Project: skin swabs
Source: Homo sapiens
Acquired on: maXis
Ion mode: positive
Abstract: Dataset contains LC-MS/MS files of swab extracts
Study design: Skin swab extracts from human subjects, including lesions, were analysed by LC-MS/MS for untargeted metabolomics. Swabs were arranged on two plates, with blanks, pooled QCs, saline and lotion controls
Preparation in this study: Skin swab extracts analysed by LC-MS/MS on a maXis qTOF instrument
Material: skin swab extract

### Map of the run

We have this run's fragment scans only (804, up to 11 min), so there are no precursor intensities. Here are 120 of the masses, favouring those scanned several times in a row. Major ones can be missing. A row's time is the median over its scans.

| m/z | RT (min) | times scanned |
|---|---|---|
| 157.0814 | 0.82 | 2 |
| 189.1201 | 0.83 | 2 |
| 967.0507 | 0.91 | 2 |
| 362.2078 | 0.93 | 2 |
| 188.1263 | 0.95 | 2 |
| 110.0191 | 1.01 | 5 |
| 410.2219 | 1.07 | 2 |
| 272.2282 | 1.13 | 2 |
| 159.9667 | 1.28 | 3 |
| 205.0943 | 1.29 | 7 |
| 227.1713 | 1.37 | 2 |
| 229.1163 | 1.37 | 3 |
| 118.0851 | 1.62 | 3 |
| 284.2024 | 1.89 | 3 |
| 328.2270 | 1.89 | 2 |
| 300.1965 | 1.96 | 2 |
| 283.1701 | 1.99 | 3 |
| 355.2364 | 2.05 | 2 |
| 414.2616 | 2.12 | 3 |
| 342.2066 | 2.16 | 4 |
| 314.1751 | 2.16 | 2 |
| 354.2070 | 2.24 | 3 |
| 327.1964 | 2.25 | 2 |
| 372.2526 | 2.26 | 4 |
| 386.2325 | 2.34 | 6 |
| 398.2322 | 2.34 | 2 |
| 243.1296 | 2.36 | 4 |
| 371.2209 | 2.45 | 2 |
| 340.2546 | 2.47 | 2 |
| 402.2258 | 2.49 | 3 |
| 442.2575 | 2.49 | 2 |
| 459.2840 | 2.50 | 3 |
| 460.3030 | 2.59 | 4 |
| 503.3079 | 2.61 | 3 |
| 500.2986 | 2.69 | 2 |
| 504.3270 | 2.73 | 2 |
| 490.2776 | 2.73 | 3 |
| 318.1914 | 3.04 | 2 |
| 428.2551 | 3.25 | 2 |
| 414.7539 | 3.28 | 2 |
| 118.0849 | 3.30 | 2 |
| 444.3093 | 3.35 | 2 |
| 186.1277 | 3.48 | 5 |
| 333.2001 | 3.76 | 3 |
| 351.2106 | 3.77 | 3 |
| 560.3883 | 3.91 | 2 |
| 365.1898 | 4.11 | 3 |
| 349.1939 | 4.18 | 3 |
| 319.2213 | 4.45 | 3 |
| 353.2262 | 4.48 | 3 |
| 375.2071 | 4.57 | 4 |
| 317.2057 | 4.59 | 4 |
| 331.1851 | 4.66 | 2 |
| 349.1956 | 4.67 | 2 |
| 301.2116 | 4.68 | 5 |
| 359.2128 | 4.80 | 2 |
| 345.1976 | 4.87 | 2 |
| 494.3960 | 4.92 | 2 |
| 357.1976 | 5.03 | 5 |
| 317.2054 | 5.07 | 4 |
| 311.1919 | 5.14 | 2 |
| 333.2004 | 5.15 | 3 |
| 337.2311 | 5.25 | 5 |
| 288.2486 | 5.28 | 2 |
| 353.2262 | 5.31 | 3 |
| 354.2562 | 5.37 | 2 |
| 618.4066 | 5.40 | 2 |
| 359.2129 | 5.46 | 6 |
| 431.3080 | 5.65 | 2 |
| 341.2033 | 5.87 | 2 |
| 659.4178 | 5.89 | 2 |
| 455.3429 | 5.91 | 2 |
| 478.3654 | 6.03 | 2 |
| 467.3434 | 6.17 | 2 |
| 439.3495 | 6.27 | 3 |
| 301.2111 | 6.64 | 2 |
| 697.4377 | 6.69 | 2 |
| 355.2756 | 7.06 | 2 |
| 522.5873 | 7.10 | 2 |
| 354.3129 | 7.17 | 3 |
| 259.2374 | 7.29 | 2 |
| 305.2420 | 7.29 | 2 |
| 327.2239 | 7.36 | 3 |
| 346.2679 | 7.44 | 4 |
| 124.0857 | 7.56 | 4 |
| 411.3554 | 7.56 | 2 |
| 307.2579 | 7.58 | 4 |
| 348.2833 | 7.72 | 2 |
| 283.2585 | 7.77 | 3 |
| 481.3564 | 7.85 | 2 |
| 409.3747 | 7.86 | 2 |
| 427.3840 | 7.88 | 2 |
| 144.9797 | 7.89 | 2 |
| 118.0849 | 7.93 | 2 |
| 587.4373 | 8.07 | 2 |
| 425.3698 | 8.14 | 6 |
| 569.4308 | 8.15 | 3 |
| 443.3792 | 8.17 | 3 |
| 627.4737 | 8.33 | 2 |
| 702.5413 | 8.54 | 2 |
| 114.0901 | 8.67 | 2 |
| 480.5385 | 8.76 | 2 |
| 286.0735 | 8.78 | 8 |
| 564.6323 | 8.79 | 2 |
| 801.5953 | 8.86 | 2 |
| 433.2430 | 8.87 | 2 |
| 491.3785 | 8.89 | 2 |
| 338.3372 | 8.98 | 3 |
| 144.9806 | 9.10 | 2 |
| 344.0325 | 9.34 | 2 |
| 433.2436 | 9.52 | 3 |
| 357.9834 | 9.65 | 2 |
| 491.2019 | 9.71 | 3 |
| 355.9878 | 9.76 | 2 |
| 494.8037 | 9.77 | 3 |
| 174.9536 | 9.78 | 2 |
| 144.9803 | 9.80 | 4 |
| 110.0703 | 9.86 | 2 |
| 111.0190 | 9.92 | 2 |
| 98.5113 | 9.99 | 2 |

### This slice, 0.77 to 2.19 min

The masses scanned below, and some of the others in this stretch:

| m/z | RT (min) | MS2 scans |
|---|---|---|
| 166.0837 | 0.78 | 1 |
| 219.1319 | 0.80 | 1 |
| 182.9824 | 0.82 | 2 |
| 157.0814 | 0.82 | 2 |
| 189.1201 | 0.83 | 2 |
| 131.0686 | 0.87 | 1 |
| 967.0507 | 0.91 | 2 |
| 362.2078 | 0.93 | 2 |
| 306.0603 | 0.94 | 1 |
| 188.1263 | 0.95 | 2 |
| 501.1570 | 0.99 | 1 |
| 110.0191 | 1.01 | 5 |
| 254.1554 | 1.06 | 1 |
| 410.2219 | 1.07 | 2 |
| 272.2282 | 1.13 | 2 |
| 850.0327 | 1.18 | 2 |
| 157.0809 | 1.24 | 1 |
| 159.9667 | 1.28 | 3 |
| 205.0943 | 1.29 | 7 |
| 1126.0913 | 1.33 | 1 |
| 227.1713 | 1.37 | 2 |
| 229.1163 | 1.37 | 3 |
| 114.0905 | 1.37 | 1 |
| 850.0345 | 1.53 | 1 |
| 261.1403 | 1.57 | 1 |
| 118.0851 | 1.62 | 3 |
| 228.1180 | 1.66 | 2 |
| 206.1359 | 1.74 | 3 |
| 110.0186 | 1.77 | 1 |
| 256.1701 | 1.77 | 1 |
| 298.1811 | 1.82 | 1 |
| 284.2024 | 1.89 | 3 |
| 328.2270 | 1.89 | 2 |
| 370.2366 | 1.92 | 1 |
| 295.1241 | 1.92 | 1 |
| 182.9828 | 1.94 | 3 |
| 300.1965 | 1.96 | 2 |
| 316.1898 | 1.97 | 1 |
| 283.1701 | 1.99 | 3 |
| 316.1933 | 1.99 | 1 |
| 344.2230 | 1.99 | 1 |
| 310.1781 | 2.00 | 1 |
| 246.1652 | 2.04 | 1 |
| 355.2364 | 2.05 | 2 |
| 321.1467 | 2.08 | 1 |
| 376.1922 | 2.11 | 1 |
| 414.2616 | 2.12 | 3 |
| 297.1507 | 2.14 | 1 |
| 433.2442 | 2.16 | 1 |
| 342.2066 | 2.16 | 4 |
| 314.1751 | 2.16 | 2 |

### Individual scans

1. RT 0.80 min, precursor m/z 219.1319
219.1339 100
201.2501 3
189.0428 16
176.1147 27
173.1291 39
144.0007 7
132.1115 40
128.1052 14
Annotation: Ion formula C9H19N2O4+; adduct and structure open. Likely class: Carboxylic acids and derivatives. This scan alone may not settle the call.
Fragment ions:
m/z 128.1052 C7H14NO+ loss of C2H5NO3
m/z 173.1291 C8H17N2O2+ loss of CH2O2
m/z 219.1339 C9H19N2O4+ precursor

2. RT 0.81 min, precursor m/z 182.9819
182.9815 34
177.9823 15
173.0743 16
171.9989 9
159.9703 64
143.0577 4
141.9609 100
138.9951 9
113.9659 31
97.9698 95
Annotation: Reads as inorganic or metal-containing ion.

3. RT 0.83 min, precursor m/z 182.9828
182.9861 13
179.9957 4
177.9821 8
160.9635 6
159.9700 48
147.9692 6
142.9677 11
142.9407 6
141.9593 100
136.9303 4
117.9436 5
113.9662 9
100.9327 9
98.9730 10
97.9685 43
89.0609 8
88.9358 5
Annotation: Reads as inorganic or metal-containing ion.

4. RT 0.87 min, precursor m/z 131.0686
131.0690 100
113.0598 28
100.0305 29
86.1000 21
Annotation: Ion formula C6H11O3+; adduct and structure open. This scan alone may not settle the call.

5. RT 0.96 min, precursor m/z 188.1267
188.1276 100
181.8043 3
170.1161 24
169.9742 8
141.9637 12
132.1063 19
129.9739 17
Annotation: Best ion formula, uncertain: C9H18NO3+. This scan alone may not settle the call.

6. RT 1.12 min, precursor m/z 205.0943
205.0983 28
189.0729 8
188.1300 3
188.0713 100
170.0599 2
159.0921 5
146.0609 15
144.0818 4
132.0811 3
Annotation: Likely Tryptophan, NC(Cc1c[nH]c2ccccc12)C(=O)O (C11H12N2O2, [M+H]+). Likely class: Indoles and derivatives.
Fragment ions:
m/z 144.0818 C10H10N+ loss of CH3NO2
m/z 146.0609 C9H8NO+ loss of C2H5NO
m/z 159.0921 C10H11N2+ tryptophan immonium
m/z 188.0713 C11H10NO2+ loss of NH3
m/z 205.0983 C11H13N2O2+ precursor
Structure candidates for C11H12N2O2 [M+H]+, most likely first:
0.84 Tryptophan, NC(Cc1c[nH]c2ccccc12)C(=O)O
0.16 not listed

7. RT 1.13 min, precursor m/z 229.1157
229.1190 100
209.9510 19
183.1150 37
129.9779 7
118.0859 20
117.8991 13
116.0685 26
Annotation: Ion formula C10H17N2O4+; adduct and structure open. This scan alone may not settle the call.

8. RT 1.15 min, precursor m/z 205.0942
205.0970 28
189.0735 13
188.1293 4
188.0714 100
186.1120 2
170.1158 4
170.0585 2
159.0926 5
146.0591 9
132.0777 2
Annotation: C11H13N2O2+; most likely C11H12N2O2 as [M+H]+. No structure assigned.
Fragment ions:
m/z 146.0591 C9H8NO+ loss of C2H5NO
m/z 159.0926 C10H11N2+ loss of CH2O2
m/z 188.0714 C11H10NO2+ loss of NH3
m/z 205.0970 C11H13N2O2+ precursor
Structure candidates for C11H12N2O2 [M+H]+, most likely first:
0.13 2-(1H-indol-3-ylmethylamino)acetic acid, O=C(O)CNCc1c[nH]c2ccccc12
0.05 Tryptophan, NC(Cc1c[nH]c2ccccc12)C(=O)O
0.82 not listed

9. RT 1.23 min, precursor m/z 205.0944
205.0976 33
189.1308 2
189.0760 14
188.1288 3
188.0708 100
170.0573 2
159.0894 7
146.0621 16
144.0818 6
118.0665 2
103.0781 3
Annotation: Likely Tryptophan, NC(Cc1c[nH]c2ccccc12)C(=O)O (C11H12N2O2, [M+H]+). This scan alone may not settle the call.
Fragment ions:
m/z 144.0818 C10H10N+ loss of CH3NO2
m/z 188.0708 C11H10NO2+ loss of NH3
m/z 205.0976 C11H13N2O2+ precursor
Structure candidates for C11H12N2O2 [M+H]+, most likely first:
0.81 Tryptophan, NC(Cc1c[nH]c2ccccc12)C(=O)O
0.19 not listed

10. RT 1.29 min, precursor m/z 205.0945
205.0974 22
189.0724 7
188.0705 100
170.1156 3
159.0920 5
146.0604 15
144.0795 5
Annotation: Likely Tryptophan, NC(Cc1c[nH]c2ccccc12)C(=O)O (C11H12N2O2, [M+H]+). Likely class: Indoles and derivatives.
Fragment ions:
m/z 144.0795 C10H10N+ loss of CH3NO2
m/z 146.0604 C9H8NO+ loss of C2H5NO
m/z 159.0920 C10H11N2+ tryptophan immonium
m/z 188.0705 C11H10NO2+ loss of NH3
m/z 205.0974 C11H13N2O2+ precursor
Structure candidates for C11H12N2O2 [M+H]+, most likely first:
0.83 Tryptophan, NC(Cc1c[nH]c2ccccc12)C(=O)O
0.17 not listed

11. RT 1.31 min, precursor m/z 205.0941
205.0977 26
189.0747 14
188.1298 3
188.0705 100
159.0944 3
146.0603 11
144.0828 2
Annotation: C11H13N2O2+; most likely C11H12N2O2 as [M+H]+. No structure assigned.
Fragment ions:
m/z 146.0603 C9H8NO+ loss of C2H5NO
m/z 188.0705 C11H10NO2+ loss of NH3
m/z 205.0977 C11H13N2O2+ precursor
Structure candidates for C11H12N2O2 [M+H]+, most likely first:
0.13 2-(1H-indol-3-ylmethylamino)acetic acid, O=C(O)CNCc1c[nH]c2ccccc12
0.05 Tryptophan, NC(Cc1c[nH]c2ccccc12)C(=O)O
0.82 not listed

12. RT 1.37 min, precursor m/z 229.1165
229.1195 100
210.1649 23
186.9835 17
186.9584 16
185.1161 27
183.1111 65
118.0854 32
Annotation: C10H17N2O4+; most likely C10H16N2O4 as [M+H]+. No structure assigned. Likely class: Carboxylic acids and derivatives. This scan alone may not settle the call.
Fragment ions:
m/z 118.0854 C5H12NO2+
m/z 183.1111 C9H15N2O2+ loss of CH2O2
m/z 229.1195 C10H17N2O4+ precursor

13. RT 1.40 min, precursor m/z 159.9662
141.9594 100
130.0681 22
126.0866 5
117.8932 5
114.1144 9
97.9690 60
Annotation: Reads as inorganic or metal-containing ion. This scan alone may not settle the call.

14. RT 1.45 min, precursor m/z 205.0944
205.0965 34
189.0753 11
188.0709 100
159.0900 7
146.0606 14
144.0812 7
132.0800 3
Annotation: Likely Tryptophan, NC(Cc1c[nH]c2ccccc12)C(=O)O (C11H12N2O2, [M+H]+). Likely class: Indoles and derivatives.
Fragment ions:
m/z 144.0812 C10H10N+ loss of CH3NO2
m/z 146.0606 C9H8NO+ loss of C2H5NO
m/z 159.0900 C10H11N2+ tryptophan immonium
m/z 188.0709 C11H10NO2+ loss of NH3
m/z 205.0965 C11H13N2O2+ precursor
Structure candidates for C11H12N2O2 [M+H]+, most likely first:
0.83 Tryptophan, NC(Cc1c[nH]c2ccccc12)C(=O)O
0.17 not listed

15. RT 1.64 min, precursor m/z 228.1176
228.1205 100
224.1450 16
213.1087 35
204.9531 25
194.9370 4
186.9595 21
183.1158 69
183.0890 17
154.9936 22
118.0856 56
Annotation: Best ion formula, uncertain: C9H19NNaO4+. This ion alone may not settle the call.

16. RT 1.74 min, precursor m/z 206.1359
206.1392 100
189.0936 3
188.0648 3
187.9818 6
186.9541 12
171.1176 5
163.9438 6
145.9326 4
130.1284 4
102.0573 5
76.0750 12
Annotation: Ion formula C9H20NO4+; adduct and structure open. This scan alone may not settle the call.

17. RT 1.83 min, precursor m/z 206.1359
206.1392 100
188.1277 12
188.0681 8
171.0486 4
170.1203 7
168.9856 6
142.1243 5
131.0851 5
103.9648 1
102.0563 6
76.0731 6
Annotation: Ion formula C9H20NO4+; adduct and structure open. This scan alone may not settle the call.

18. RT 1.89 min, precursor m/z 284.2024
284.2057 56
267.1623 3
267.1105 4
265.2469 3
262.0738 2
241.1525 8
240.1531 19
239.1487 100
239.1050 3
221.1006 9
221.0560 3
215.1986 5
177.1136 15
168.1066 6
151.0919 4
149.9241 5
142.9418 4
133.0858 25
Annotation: Candidate ion formulas, none certain: C16H30NOS+ 0.09.

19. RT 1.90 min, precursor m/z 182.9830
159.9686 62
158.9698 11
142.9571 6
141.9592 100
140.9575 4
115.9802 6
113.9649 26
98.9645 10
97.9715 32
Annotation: Reads as inorganic or metal-containing ion.

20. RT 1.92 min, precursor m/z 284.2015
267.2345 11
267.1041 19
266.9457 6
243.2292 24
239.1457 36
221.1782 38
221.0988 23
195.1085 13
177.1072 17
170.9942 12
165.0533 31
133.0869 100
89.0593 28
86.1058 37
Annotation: Neutral losses: C2H7N to 239.1457.

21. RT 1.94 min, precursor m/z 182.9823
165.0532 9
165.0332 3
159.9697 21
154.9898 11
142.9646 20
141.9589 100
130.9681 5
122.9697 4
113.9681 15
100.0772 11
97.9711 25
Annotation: Reads as inorganic or metal-containing ion.

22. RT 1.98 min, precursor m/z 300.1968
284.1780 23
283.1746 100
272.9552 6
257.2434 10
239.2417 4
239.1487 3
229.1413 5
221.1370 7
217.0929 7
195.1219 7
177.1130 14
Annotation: Best ion formula, uncertain: C19H26NO2+.

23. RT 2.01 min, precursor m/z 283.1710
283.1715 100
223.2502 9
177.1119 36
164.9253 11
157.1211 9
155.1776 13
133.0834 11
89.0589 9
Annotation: By mass alone: 155.1776 C11H23+, 89.0589 C4H9O2+. Often a marker: 89.0589 (polyethylene glycol unit); isomers are possible.

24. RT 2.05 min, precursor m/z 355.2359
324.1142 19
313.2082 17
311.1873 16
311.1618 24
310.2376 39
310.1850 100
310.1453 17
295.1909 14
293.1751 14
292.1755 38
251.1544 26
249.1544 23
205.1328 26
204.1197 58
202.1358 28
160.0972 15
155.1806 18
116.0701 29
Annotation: By mass alone: 155.1806 C11H23+, 116.0701 C5H10NO2+.

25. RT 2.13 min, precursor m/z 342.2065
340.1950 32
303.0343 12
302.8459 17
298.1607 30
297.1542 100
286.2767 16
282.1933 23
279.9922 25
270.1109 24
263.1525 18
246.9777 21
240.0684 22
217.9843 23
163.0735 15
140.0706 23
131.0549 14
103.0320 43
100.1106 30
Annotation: By mass alone: 100.1106 C6H14N+.

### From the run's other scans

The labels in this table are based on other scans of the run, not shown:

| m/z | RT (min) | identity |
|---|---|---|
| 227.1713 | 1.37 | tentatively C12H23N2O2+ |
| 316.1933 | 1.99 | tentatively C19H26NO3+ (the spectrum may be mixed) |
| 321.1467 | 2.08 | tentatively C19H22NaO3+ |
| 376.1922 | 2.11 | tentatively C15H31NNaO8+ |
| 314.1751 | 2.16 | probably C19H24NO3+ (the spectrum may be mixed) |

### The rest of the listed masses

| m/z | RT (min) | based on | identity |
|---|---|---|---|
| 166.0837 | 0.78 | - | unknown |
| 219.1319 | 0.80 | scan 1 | probably C9H19N2O4+ |
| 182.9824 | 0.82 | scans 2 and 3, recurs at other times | probably an inorganic or metal-containing ion (perhaps background, or a peak's tail) |
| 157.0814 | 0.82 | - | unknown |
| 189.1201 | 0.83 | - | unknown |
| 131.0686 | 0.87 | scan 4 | probably C6H11O3+ |
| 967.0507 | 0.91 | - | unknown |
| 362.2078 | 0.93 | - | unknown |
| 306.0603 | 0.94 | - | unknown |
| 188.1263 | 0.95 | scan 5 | tentatively C9H18NO3+ |
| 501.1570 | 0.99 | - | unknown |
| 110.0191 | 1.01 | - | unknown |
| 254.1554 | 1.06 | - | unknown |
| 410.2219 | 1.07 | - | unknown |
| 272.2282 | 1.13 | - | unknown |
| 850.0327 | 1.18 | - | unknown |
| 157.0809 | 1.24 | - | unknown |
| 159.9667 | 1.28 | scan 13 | probably an inorganic or metal-containing ion |
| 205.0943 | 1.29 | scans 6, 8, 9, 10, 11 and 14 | likely Tryptophan, C11H12N2O2 [M+H]+ |
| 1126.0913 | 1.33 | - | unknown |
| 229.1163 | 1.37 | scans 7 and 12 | probably C10H16N2O4 [M+H]+ |
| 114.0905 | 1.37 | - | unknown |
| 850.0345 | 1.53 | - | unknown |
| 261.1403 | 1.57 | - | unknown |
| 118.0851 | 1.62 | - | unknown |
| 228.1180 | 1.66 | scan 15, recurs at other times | tentatively C9H19NNaO4+ (perhaps background, or a peak's tail) |
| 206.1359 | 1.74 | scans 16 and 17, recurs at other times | probably C9H20NO4+ (perhaps background, or a peak's tail) |
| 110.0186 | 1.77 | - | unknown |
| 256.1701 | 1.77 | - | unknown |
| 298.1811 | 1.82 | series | likely an ethoxylated polymer, one of a series 44.026 Da apart in neutral mass |
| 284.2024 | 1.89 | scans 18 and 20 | unknown |
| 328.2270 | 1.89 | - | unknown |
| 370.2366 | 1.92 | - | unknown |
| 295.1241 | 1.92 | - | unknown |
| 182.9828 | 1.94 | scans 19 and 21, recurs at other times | probably an inorganic or metal-containing ion (perhaps background, or a peak's tail) |
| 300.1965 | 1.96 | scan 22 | tentatively C19H26NO2+ |
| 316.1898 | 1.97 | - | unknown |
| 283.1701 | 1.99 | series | likely an ethoxylated polymer, one of a series 44.026 Da apart in neutral mass |
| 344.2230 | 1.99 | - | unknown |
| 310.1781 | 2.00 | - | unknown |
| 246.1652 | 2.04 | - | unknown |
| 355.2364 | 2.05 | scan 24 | unknown |
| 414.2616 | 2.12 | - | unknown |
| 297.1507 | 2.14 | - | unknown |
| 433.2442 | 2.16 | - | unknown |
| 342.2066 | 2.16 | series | likely an ethoxylated polymer, one of a series 44.026 Da apart in neutral mass |